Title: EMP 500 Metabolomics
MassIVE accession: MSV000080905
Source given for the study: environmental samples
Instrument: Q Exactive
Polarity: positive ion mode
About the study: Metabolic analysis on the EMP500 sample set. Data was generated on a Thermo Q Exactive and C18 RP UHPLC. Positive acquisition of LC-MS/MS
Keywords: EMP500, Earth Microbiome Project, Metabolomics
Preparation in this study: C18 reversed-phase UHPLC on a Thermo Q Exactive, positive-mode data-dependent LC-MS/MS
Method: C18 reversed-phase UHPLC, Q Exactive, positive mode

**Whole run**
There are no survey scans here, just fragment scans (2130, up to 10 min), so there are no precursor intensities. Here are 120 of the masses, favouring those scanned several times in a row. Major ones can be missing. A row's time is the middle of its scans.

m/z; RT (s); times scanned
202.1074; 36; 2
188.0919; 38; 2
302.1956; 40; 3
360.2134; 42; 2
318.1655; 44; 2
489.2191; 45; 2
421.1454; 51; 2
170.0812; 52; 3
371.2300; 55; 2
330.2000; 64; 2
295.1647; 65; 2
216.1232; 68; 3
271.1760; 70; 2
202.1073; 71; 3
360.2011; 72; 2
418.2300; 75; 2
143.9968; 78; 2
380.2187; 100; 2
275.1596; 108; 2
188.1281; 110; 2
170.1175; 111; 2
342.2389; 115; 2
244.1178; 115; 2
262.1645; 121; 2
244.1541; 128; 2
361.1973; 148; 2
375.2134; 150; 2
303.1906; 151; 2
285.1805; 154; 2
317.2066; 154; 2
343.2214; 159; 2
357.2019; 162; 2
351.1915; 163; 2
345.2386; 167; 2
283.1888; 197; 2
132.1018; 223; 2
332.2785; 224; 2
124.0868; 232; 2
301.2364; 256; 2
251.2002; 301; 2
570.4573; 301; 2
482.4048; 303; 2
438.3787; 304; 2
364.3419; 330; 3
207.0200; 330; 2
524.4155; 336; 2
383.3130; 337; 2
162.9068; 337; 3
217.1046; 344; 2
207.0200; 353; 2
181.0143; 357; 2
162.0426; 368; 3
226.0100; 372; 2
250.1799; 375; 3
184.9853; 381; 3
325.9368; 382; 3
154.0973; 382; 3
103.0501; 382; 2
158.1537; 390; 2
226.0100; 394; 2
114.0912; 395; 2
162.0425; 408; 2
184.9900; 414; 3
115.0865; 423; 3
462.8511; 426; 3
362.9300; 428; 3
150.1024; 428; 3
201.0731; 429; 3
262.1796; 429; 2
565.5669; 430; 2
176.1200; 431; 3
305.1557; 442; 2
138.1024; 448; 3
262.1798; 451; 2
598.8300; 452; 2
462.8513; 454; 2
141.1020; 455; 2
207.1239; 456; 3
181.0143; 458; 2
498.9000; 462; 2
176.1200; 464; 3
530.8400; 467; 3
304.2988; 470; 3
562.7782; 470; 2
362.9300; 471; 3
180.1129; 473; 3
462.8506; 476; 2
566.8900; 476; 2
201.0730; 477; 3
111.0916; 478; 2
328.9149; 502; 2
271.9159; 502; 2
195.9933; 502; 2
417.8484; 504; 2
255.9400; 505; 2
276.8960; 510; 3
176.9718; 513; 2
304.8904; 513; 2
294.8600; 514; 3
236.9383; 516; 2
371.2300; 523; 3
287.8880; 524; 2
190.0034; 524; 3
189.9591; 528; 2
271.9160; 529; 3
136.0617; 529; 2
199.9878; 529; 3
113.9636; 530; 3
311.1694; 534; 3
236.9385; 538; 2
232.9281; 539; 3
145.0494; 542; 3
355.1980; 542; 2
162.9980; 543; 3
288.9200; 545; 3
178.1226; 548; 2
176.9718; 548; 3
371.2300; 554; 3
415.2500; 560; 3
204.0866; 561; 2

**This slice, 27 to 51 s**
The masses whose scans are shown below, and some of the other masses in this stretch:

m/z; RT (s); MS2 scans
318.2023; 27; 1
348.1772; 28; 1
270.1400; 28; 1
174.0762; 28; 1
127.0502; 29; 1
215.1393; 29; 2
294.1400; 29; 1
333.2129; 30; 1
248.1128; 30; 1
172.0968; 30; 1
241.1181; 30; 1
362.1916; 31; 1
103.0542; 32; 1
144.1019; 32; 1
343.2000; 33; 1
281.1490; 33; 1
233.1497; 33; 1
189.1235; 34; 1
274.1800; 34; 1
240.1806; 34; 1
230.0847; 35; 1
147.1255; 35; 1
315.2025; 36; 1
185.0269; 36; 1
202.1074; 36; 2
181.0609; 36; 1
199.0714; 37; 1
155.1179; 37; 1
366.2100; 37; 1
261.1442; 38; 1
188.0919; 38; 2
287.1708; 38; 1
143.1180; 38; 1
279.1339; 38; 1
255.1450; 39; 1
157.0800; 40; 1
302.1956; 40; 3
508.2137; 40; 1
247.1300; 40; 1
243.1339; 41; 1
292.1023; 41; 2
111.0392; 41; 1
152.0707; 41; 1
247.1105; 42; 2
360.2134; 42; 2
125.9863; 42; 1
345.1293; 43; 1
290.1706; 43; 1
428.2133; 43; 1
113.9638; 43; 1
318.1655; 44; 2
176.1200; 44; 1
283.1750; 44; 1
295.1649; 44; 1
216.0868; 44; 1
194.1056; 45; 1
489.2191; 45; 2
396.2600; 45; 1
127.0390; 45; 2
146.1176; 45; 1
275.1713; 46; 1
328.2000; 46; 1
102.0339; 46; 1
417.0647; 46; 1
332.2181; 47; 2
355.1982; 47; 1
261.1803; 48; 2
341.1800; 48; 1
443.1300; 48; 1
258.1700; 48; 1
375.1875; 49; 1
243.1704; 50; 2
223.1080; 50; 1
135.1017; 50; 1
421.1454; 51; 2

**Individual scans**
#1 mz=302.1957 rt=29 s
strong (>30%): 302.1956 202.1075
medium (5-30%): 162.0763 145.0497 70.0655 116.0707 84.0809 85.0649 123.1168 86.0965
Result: [M+H]+ of C15H27NO5, probably CC1(C)CC(O)CC(C)(C)N1CCOC(=O)CCC(=O)O. Estimated probability 0.71.
Peak assignments: 302.1956 C15H28NO5+ (precursor) | 202.1075 C9H16NO4+ | 162.0763 C6H12NO4+ | 145.0497 C6H9O4+ | 123.1168 C9H15+ | 116.0707 C5H10NO2+ | 86.0965 C5H12N+ | 85.0649 C5H9O+ | 84.0809 C5H10N+ tetrahydropyridinium (piperidine type) | 70.0655 C4H8N+
Structure candidates for C15H27NO5 [M+H]+, most likely first: CC1(C)CC(O)CC(C)(C)N1CCOC(=O)CCC(=O)O, p=71% | other, p=29%

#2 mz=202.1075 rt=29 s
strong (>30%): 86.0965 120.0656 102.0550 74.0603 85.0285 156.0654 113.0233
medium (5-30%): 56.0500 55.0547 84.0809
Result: Ion formula C9H16NO4+; adduct and structure open. Estimated probability 1.00.
Peak assignments: 156.0654 C7H10NO3+ | 120.0656 C4H10NO3+ | 113.0233 C5H5O3+ | 102.0550 C4H8NO2+ | 86.0965 C5H12N+ | 85.0285 C4H5O2+ | 84.0809 C5H10N+ | 74.0603 C3H8NO+ | 56.0500 C3H6N+ | 55.0547 C4H7+

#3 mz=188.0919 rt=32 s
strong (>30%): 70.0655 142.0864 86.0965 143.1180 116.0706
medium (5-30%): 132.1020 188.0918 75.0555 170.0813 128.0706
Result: Likely formula C8H13NO4 ([M+H]+, ion C8H14NO4+). Estimated probability 0.84.
Peak assignments: 188.0918 C8H14NO4+ (precursor) | 170.0813 C8H12NO3+ | 142.0864 C7H12NO2+ | 132.1020 C6H14NO2+ | 128.0706 C6H10NO2+ | 116.0706 C5H10NO2+ | 86.0965 C5H12N+ | 70.0655 C4H8N+

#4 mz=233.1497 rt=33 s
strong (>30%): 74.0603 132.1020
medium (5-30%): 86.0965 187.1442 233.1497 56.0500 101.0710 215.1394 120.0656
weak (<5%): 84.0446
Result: Likely formula C10H20N2O4 ([M+H]+, ion C10H21N2O4+). Estimated probability 0.98. Class: Carboxylic acids and derivatives.
Peak assignments: 233.1497 C10H21N2O4+ (precursor) | 215.1394 C10H19N2O3+ | 187.1442 C9H19N2O2+ | 132.1020 C6H14NO2+ | 120.0656 C4H10NO3+ | 101.0710 C4H9N2O+ | 86.0965 C5H12N+ | 84.0446 C4H6NO+ | 74.0603 C3H8NO+ | 56.0500 C3H6N+

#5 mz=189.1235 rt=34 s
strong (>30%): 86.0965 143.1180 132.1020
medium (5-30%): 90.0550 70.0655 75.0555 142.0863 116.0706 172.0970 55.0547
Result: Likely Gly-Leu, CC(C)CC(NC(=O)CN)C(=O)O or a close isomer (C8H16N2O3, [M+H]+). Estimated probability 0.77.
Peak assignments: 172.0970 C8H14NO3+ | 143.1180 C7H15N2O+ | 142.0863 C7H12NO2+ | 132.1020 C6H14NO2+ | 116.0706 C5H10NO2+ | 90.0550 C3H8NO2+ | 86.0965 C5H12N+ | 75.0555 C2H7N2O+ | 70.0655 C4H8N+ | 55.0547 C4H7+

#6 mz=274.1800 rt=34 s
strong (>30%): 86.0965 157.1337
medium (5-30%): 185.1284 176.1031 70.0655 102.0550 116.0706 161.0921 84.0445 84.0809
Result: Ion formula probably C17H24NO2+. This scan alone may not settle the call. Estimated probability 0.79.
Peak assignments: 116.0706 C5H10NO2+ | 102.0550 C4H8NO2+ | 86.0965 C5H12N+ | 84.0809 C5H10N+ | 84.0445 C4H6NO+ | 70.0655 C4H8N+

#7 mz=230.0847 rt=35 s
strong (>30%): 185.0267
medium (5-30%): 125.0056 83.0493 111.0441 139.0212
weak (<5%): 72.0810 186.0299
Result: Ion formula probably C10H16NO3S+. Estimated probability 0.55.
Peak assignments: 185.0267 C8H9O3S+ | 139.0212 C7H7OS+ | 125.0056 C6H5OS+ | 111.0441 C6H7O2+ | 83.0493 C5H7O+ | 72.0810 C4H10N+

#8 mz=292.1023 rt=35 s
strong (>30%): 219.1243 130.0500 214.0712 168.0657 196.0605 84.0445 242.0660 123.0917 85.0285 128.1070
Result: Likely formula C11H17NO8 ([M+H]+, ion C11H18NO8+). Estimated probability 0.98. Class: Carboxylic acids and derivatives.
Peak assignments: 242.0660 C10H12NO6+ | 214.0712 C9H12NO5+ | 196.0605 C9H10NO4+ | 168.0657 C8H10NO3+ | 130.0500 C5H8NO3+ | 128.1070 C7H14NO+ | 85.0285 C4H5O2+ | 84.0445 C4H6NO+

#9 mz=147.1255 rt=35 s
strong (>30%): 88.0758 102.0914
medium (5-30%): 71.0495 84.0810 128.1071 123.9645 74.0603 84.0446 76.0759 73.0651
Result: Fragments with one fitting formula: 102.0914 C5H12NO+, 88.0758 C4H10NO+, 76.0759 C3H10NO+, 74.0603 C3H8NO+, 73.0651 C4H9O+. No confident formula. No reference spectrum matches.

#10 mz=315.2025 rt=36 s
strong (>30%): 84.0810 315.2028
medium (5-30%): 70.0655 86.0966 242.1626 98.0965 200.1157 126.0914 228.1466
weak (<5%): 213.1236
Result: Fragments with one fitting formula: 126.0914 C7H12NO+, 98.0965 C6H12N+, 86.0966 C5H12N+, 84.0810 C5H10N+, 70.0655 C4H8N+. Commonly read as 84.0810 (lysine or pipecolate immonium), though other structures fit. Candidate ion formulas, none certain: C14H27N4O4+ 0.28. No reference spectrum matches.

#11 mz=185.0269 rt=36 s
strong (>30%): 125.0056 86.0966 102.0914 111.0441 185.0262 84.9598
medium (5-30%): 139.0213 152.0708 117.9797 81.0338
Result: Precursor loses CH2O2 to 139.0213, C2H4O2 to 125.0056. Fragments with one fitting formula: 111.0441 C6H7O2+, 81.0338 C5H5O+. No confident formula. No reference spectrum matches.

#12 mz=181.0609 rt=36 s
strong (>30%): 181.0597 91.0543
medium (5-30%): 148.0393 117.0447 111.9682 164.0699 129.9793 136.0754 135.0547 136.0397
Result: Ion formula C8H9N2O3+; adduct and structure open. May be an in-source fragment.

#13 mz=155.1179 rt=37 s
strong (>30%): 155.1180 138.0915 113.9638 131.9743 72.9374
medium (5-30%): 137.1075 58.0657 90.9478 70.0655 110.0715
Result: Ion formula probably C8H15N2O+.

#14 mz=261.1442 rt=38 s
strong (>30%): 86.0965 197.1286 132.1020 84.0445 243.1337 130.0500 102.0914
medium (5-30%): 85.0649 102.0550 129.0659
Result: Likely formula C11H20N2O5 ([M+H]+, ion C11H21N2O5+). Estimated probability 0.95. Class: Carboxylic acids and derivatives.
Peak assignments: 243.1337 C11H19N2O4+ | 197.1286 C10H17N2O2+ | 132.1020 C6H14NO2+ | 130.0500 C5H8NO3+ | 129.0659 C5H9N2O2+ | 102.0914 C5H12NO+ | 102.0550 C4H8NO2+ | 86.0965 C5H12N+ | 85.0649 C5H9O+ | 84.0445 C4H6NO+
Structure candidates for C11H20N2O5 [M+H]+, most likely first: glutamylisoleucine, CCC(C)C(NC(=O)C(N)CCC(=O)O)C(=O)O, p=43% | Glu-Leu, CC(C)CC(NC(=O)C(N)CCC(=O)O)C(=O)O, p=3% | gamma-Glu-Ile, CCC(C)C(NC(=O)CCC(N)C(=O)O)C(=O)O, p=3% | other, p=51%

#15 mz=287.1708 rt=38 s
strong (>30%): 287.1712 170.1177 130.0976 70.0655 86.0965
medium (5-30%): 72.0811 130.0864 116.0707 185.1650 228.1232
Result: Likely formula C12H22N4O4 ([M+H]+, ion C12H23N4O4+). Estimated probability 0.77.
Peak assignments: 287.1712 C12H23N4O4+ (precursor) | 228.1232 C11H18NO4+ | 185.1650 C10H21N2O+ | 170.1177 C9H16NO2+ | 130.0976 C5H12N3O+ | 130.0864 C6H12NO2+ | 116.0707 C5H10NO2+ | 86.0965 C5H12N+ | 72.0811 C4H10N+ | 70.0655 C4H8N+

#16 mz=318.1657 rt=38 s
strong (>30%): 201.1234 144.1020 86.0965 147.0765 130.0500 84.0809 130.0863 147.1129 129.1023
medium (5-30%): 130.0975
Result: Likely formula C13H23N3O6 ([M+H]+, ion C13H24N3O6+). Estimated probability 0.98.
Peak assignments: 201.1234 C9H17N2O3+ | 147.1129 C6H15N2O2+ | 147.0765 C5H11N2O3+ | 144.1020 C7H14NO2+ | 130.0975 C5H12N3O+ | 130.0863 C6H12NO2+ | 130.0500 C5H8NO3+ | 129.1023 C6H13N2O+ | 86.0965 C5H12N+ | 84.0809 C5H10N+

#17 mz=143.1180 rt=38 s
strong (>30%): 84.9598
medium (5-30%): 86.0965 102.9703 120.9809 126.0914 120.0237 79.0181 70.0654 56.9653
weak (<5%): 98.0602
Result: Ion formula probably C7H15N2O+. This scan alone may not settle the call. Some main peaks are unassigned, so the spectrum may be mixed.

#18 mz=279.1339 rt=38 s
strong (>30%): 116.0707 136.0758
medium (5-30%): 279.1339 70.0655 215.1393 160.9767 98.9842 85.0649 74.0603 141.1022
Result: Level 3: C14H18N2O4 | [M+H]+ | tyrosyl-proline or isomer | NC(Cc1ccc(O)cc1)C(=O)N1CCCC1C(=O)O.
Peak assignments: 279.1339 C14H19N2O4+ (precursor) | 136.0758 C8H10NO+ | 116.0707 C5H10NO2+ | 70.0655 C4H8N+

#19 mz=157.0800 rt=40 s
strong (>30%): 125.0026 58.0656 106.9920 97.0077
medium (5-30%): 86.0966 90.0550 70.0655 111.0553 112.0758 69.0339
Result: Ion formula probably C6H10N3O2+. What was isolated is the M+1 isotope of that ion.

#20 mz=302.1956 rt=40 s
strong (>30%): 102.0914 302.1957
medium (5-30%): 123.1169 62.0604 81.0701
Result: [M+H]+ of C15H27NO5; best candidate, uncertain: CC1(C)CC(OC(=O)CCC(=O)O)CC(C)(C)N1CCO. Estimated probability 0.66.
Peak assignments: 302.1957 C15H28NO5+ (precursor) | 123.1169 C9H15+ | 102.0914 C5H12NO+ | 81.0701 C6H9+ | 62.0604 C2H8NO+
Structure candidates for C15H27NO5 [M+H]+, most likely first: CC1(C)CC(OC(=O)CCC(=O)O)CC(C)(C)N1CCO, p=66% | CC1(C)CC(O)CC(C)(C)N1CCOC(=O)CCC(=O)O, p=5% | CCON1C(C)(C)CC(OC(=O)CCC(=O)O)CC1(C)C, p=4% | CC(O)N1C(C)(C)CC(OC(=O)CCC(=O)O)CC1(C)C, p=3% | other, p=22%

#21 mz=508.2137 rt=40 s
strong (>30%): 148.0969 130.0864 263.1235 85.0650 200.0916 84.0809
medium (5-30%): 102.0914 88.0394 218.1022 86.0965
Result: Fragments with one fitting formula: 148.0969 C6H14NO3+, 130.0864 C6H12NO2+, 102.0914 C5H12NO+, 88.0394 C3H6NO2+, 86.0965 C5H12N+, 85.0650 C5H9O+, 84.0809 C5H10N+. Commonly read as 86.0965 (leucine or isoleucine immonium), 84.0809 (lysine or pipecolate immonium), though other structures fit. Candidate ion formulas, none certain: C20H34N3O12+ 0.42. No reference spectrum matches.

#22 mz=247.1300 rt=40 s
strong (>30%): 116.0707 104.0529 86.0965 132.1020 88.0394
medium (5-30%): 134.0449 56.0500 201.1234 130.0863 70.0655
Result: [M+H]+ of C10H18N2O5; a weak lead is Asp-Ile, CCC(C)C(NC(=O)C(N)CC(=O)O)C(=O)O or something close to it. Estimated probability 0.61.
Peak assignments: 201.1234 C9H17N2O3+ | 134.0449 C4H8NO4+ | 132.1020 C6H14NO2+ | 130.0863 C6H12NO2+ | 116.0707 C5H10NO2+ | 88.0394 C3H6NO2+ | 86.0965 C5H12N+ | 70.0655 C4H8N+ | 56.0500 C3H6N+

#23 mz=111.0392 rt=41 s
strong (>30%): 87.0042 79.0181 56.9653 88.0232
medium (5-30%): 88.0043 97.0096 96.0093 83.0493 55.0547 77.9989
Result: No confident formula. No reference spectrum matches.

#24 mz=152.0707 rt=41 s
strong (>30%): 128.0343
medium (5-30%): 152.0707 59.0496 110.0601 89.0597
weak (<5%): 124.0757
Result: Ion formula C8H10NO2+; adduct and structure open. Some main peaks are unassigned, so the spectrum may be mixed.

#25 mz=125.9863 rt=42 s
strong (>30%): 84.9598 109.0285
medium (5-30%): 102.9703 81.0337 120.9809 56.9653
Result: Likely calcium adduct ion: CaC3H4NO2+. Estimated probability 0.65.

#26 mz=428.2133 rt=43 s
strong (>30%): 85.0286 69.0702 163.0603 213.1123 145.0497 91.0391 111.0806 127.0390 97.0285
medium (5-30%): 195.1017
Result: Fragments with one fitting formula: 111.0806 C7H11O+, 97.0285 C5H5O2+, 91.0391 C3H7O3+, 85.0286 C4H5O2+, 69.0702 C5H9+. No confident formula. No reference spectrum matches.

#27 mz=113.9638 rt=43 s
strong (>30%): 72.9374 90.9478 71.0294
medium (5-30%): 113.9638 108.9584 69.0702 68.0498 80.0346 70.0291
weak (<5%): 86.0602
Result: Likely iron adduct ion: FeC2H4NO+. Estimated probability 0.97.

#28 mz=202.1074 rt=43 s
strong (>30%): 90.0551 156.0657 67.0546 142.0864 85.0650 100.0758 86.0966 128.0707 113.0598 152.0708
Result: Ion formula C9H16NO4+; adduct and structure open. Estimated probability 1.00.
Peak assignments: 156.0657 C7H10NO3+ | 152.0708 C8H10NO2+ | 142.0864 C7H12NO2+ | 128.0707 C6H10NO2+ | 113.0598 C6H9O2+ | 100.0758 C5H10NO+ | 90.0551 C3H8NO2+ | 86.0966 C5H12N+ | 85.0650 C5H9O+ | 67.0546 C5H7+

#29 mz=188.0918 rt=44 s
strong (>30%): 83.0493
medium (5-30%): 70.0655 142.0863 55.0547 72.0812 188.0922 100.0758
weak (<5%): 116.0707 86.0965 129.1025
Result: Likely formula C8H13NO4 ([M+H]+, ion C8H14NO4+). Estimated probability 0.98.
Peak assignments: 188.0922 C8H14NO4+ (precursor) | 142.0863 C7H12NO2+ | 116.0707 C5H10NO2+ | 100.0758 C5H10NO+ | 86.0965 C5H12N+ | 83.0493 C5H7O+ | 72.0812 C4H10N+ | 70.0655 C4H8N+ | 55.0547 C4H7+
Structure candidates for C8H13NO4 [M+H]+, most likely first: 3-hydroxy-2-(3-methylbut-2-enoylamino)propanoic acid, CC(C)=CC(=O)NC(CO)C(=O)O, p=33% | CC=C(C)C(=O)NC(CO)C(=O)O (in silico), p=6% | CCC=CC(=O)NC(CO)C(=O)O (in silico), p=4% | other, p=57%

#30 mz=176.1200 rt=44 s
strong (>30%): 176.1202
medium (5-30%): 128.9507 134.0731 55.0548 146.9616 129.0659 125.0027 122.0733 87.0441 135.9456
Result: Precursor loses C3H6 to 134.0731. Fragments with one fitting formula: 55.0548 C4H7+. No confident formula. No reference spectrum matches.

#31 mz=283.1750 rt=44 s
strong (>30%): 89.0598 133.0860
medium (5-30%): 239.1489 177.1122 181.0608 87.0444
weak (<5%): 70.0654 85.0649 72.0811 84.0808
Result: Tentative: Hexaethylene glycol (C12H26O7, [M+H]+), OCCOCCOCCOCCOCCOCCO, or a close isomer.
Peak assignments: 239.1489 C10H23O6+ | 177.1122 C8H17O4+ | 133.0860 C6H13O3+ | 89.0598 C4H9O2+ | 87.0444 C4H7O2+

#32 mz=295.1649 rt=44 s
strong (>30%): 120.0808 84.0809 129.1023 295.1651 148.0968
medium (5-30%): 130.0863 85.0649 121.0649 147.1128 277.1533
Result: Likely formula C15H22N2O4 ([M+H]+, ion C15H23N2O4+). Estimated probability 0.79.
Peak assignments: 295.1651 C15H23N2O4+ (precursor) | 277.1533 C15H21N2O3+ | 148.0968 C6H14NO3+ | 147.1128 C6H15N2O2+ | 130.0863 C6H12NO2+ | 129.1023 C6H13N2O+ | 121.0649 C8H9O+ | 120.0808 C8H10N+ | 85.0649 C5H9O+ | 84.0809 C5H10N+

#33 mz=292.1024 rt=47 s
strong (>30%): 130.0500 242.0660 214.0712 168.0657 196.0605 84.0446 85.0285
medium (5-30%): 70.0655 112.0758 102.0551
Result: Ion formula C11H18NO8+; adduct and structure open. Estimated probability 1.00.
Peak assignments: 242.0660 C10H12NO6+ | 214.0712 C9H12NO5+ | 196.0605 C9H10NO4+ | 168.0657 C8H10NO3+ | 130.0500 C5H8NO3+ | 112.0758 C6H10NO+ | 102.0551 C4H8NO2+ | 85.0285 C4H5O2+ | 84.0446 C4H6NO+ | 70.0655 C4H8N+

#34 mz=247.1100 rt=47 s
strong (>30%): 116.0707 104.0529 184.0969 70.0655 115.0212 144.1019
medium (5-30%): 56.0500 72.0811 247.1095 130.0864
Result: [M+H]+ of C10H18N2O3S; a weak lead is Methionylproline, CSCCC(N)C(=O)N1CCCC1C(=O)O or something close to it. This scan alone may not settle the call. Estimated probability 0.57.
Peak assignments: 247.1095 C10H19N2O3S+ (precursor) | 184.0969 C9H14NO3+ | 144.1019 C7H14NO2+ | 130.0864 C6H12NO2+ | 116.0707 C5H10NO2+ | 115.0212 C5H7OS+ | 104.0529 C4H10NS+ | 72.0811 C4H10N+ | 70.0655 C4H8N+ | 56.0500 C3H6N+

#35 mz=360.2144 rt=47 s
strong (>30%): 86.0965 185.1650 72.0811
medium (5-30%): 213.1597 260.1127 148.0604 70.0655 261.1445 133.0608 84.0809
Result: [M+H]+ of C16H29N3O6; a weak lead is Leu-Val-Glu, CC(C)CC(N)C(=O)NC(C(=O)NC(CCC(=O)O)C(=O)O)C(C)C or something close to it. Estimated probability 0.50.
Peak assignments: 261.1445 C11H21N2O5+ | 260.1127 C11H18NO6+ | 213.1597 C11H21N2O2+ | 185.1650 C10H21N2O+ | 148.0604 C5H10NO4+ | 133.0608 C4H9N2O3+ | 86.0965 C5H12N+ | 84.0809 C5H10N+ | 72.0811 C4H10N+ | 70.0655 C4H8N+
Structure candidates for C16H29N3O6 [M+H]+, most likely first: Leu-Val-Glu, CC(C)CC(N)C(=O)NC(C(=O)NC(CCC(=O)O)C(=O)O)C(C)C, p=8% | Val-Leu-Glu, CC(C)CC(NC(=O)C(N)C(C)C)C(=O)NC(CCC(=O)O)C(=O)O, p=6% | other, p=86%

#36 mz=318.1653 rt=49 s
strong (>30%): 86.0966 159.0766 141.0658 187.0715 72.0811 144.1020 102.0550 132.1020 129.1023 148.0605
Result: Likely formula C13H23N3O6 ([M+H]+, ion C13H24N3O6+). Estimated probability 0.95.
Peak assignments: 187.0715 C7H11N2O4+ | 159.0766 C6H11N2O3+ | 148.0605 C5H10NO4+ | 144.1020 C7H14NO2+ | 141.0658 C6H9N2O2+ | 132.1020 C6H14NO2+ | 129.1023 C6H13N2O+ | 102.0550 C4H8NO2+ | 86.0966 C5H12N+ | 72.0811 C4H10N+

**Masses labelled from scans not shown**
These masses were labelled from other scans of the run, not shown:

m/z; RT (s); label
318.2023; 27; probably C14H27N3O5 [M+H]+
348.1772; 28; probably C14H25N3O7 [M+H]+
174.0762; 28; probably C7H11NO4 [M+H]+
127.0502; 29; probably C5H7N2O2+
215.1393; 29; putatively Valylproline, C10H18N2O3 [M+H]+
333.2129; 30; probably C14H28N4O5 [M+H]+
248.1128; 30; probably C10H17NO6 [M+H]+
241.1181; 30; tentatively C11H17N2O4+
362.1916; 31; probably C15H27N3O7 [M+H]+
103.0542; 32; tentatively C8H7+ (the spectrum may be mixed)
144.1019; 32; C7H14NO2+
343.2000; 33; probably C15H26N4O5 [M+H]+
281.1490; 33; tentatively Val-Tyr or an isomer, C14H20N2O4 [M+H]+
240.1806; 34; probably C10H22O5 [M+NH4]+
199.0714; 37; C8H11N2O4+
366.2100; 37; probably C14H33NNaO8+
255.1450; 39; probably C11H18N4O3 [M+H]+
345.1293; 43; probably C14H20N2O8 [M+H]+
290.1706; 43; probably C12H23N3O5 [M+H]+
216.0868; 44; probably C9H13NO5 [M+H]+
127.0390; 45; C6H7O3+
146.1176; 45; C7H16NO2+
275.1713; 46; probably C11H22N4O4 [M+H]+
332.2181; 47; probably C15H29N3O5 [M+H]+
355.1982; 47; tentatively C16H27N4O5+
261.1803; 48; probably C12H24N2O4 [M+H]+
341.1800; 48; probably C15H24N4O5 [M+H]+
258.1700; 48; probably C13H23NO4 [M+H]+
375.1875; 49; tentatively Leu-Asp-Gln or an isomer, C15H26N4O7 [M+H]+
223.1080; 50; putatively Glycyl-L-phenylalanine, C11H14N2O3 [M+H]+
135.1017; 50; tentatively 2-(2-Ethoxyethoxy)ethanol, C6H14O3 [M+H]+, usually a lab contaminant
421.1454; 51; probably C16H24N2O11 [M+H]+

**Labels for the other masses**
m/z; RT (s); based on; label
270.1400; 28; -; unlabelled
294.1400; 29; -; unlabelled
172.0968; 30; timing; probably [M+H-NH3]+ of the molecule that gives 189.1235 (likely Gly-Leu or an isomer)
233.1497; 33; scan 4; probably C10H20N2O4 [M+H]+
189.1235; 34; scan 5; likely Gly-Leu or an isomer, C8H16N2O3 [M+H]+
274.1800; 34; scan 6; tentatively C17H24NO2+
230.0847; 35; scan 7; tentatively C10H16NO3S+
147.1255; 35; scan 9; unlabelled
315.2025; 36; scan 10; unlabelled
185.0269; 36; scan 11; unlabelled
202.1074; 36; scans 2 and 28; C9H16NO4+
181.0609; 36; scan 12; probably C8H9N2O3+
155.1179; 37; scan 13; tentatively C8H15N2O+
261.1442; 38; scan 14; probably C11H20N2O5 [M+H]+
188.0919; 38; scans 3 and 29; probably C8H13NO4 [M+H]+
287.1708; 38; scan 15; probably C12H22N4O4 [M+H]+
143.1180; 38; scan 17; tentatively C7H15N2O+ (the spectrum may be mixed)
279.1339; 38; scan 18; tentatively tyrosyl-proline or an isomer, C14H18N2O4 [M+H]+
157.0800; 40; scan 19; perhaps an isotope peak of C6H10N3O2+
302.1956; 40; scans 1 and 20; likely CC1(C)CC(O)CC(C)(C)N1CCOC(=O)CCC(=O)O, C15H27NO5 [M+H]+, usually a lab contaminant
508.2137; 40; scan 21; unlabelled
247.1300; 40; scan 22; tentatively Asp-Ile or an isomer, C10H18N2O5 [M+H]+
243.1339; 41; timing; probably [M+H-H2O]+ of the molecule that gives 261.1442 (C11H20N2O5)
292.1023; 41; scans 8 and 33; probably C11H17NO8 [M+H]+
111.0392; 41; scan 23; unlabelled
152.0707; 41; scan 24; probably C8H10NO2+ (the spectrum may be mixed)
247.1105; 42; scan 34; tentatively Methionylproline or an isomer, C10H18N2O3S [M+H]+
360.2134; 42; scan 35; tentatively Leu-Val-Glu or an isomer, C16H29N3O6 [M+H]+
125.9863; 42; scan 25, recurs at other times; probably a calcium adduct ion (perhaps background, or a peak's tail)
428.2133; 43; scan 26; unlabelled
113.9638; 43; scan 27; probably an iron adduct ion
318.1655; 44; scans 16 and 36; probably C13H23N3O6 [M+H]+
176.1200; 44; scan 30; unlabelled
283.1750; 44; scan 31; tentatively Hexaethylene glycol or an isomer, C12H26O7 [M+H]+, usually a lab contaminant
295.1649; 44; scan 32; probably C15H22N2O4 [M+H]+
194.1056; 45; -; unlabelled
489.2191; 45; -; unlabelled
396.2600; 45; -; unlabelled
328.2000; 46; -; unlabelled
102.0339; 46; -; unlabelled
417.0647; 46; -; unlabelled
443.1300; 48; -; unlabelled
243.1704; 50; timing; probably [M+H-H2O]+ of the molecule that gives 261.1803 (C12H24N2O4)

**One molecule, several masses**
- At 34 s, 2 masses probably come from one molecule, likely Gly-Leu or an isomer (C8H16N2O3): 189.1235 [M+H]+ and 172.0968 [M+H-NH3]+.
- At 38 s, 2 masses probably come from one molecule, C11H20N2O5: 261.1442 [M+H]+ and 243.1339 [M+H-H2O]+.
- At 48 s, 2 masses probably come from one molecule, C12H24N2O4: 261.1803 [M+H]+ and 243.1704 [M+H-H2O]+.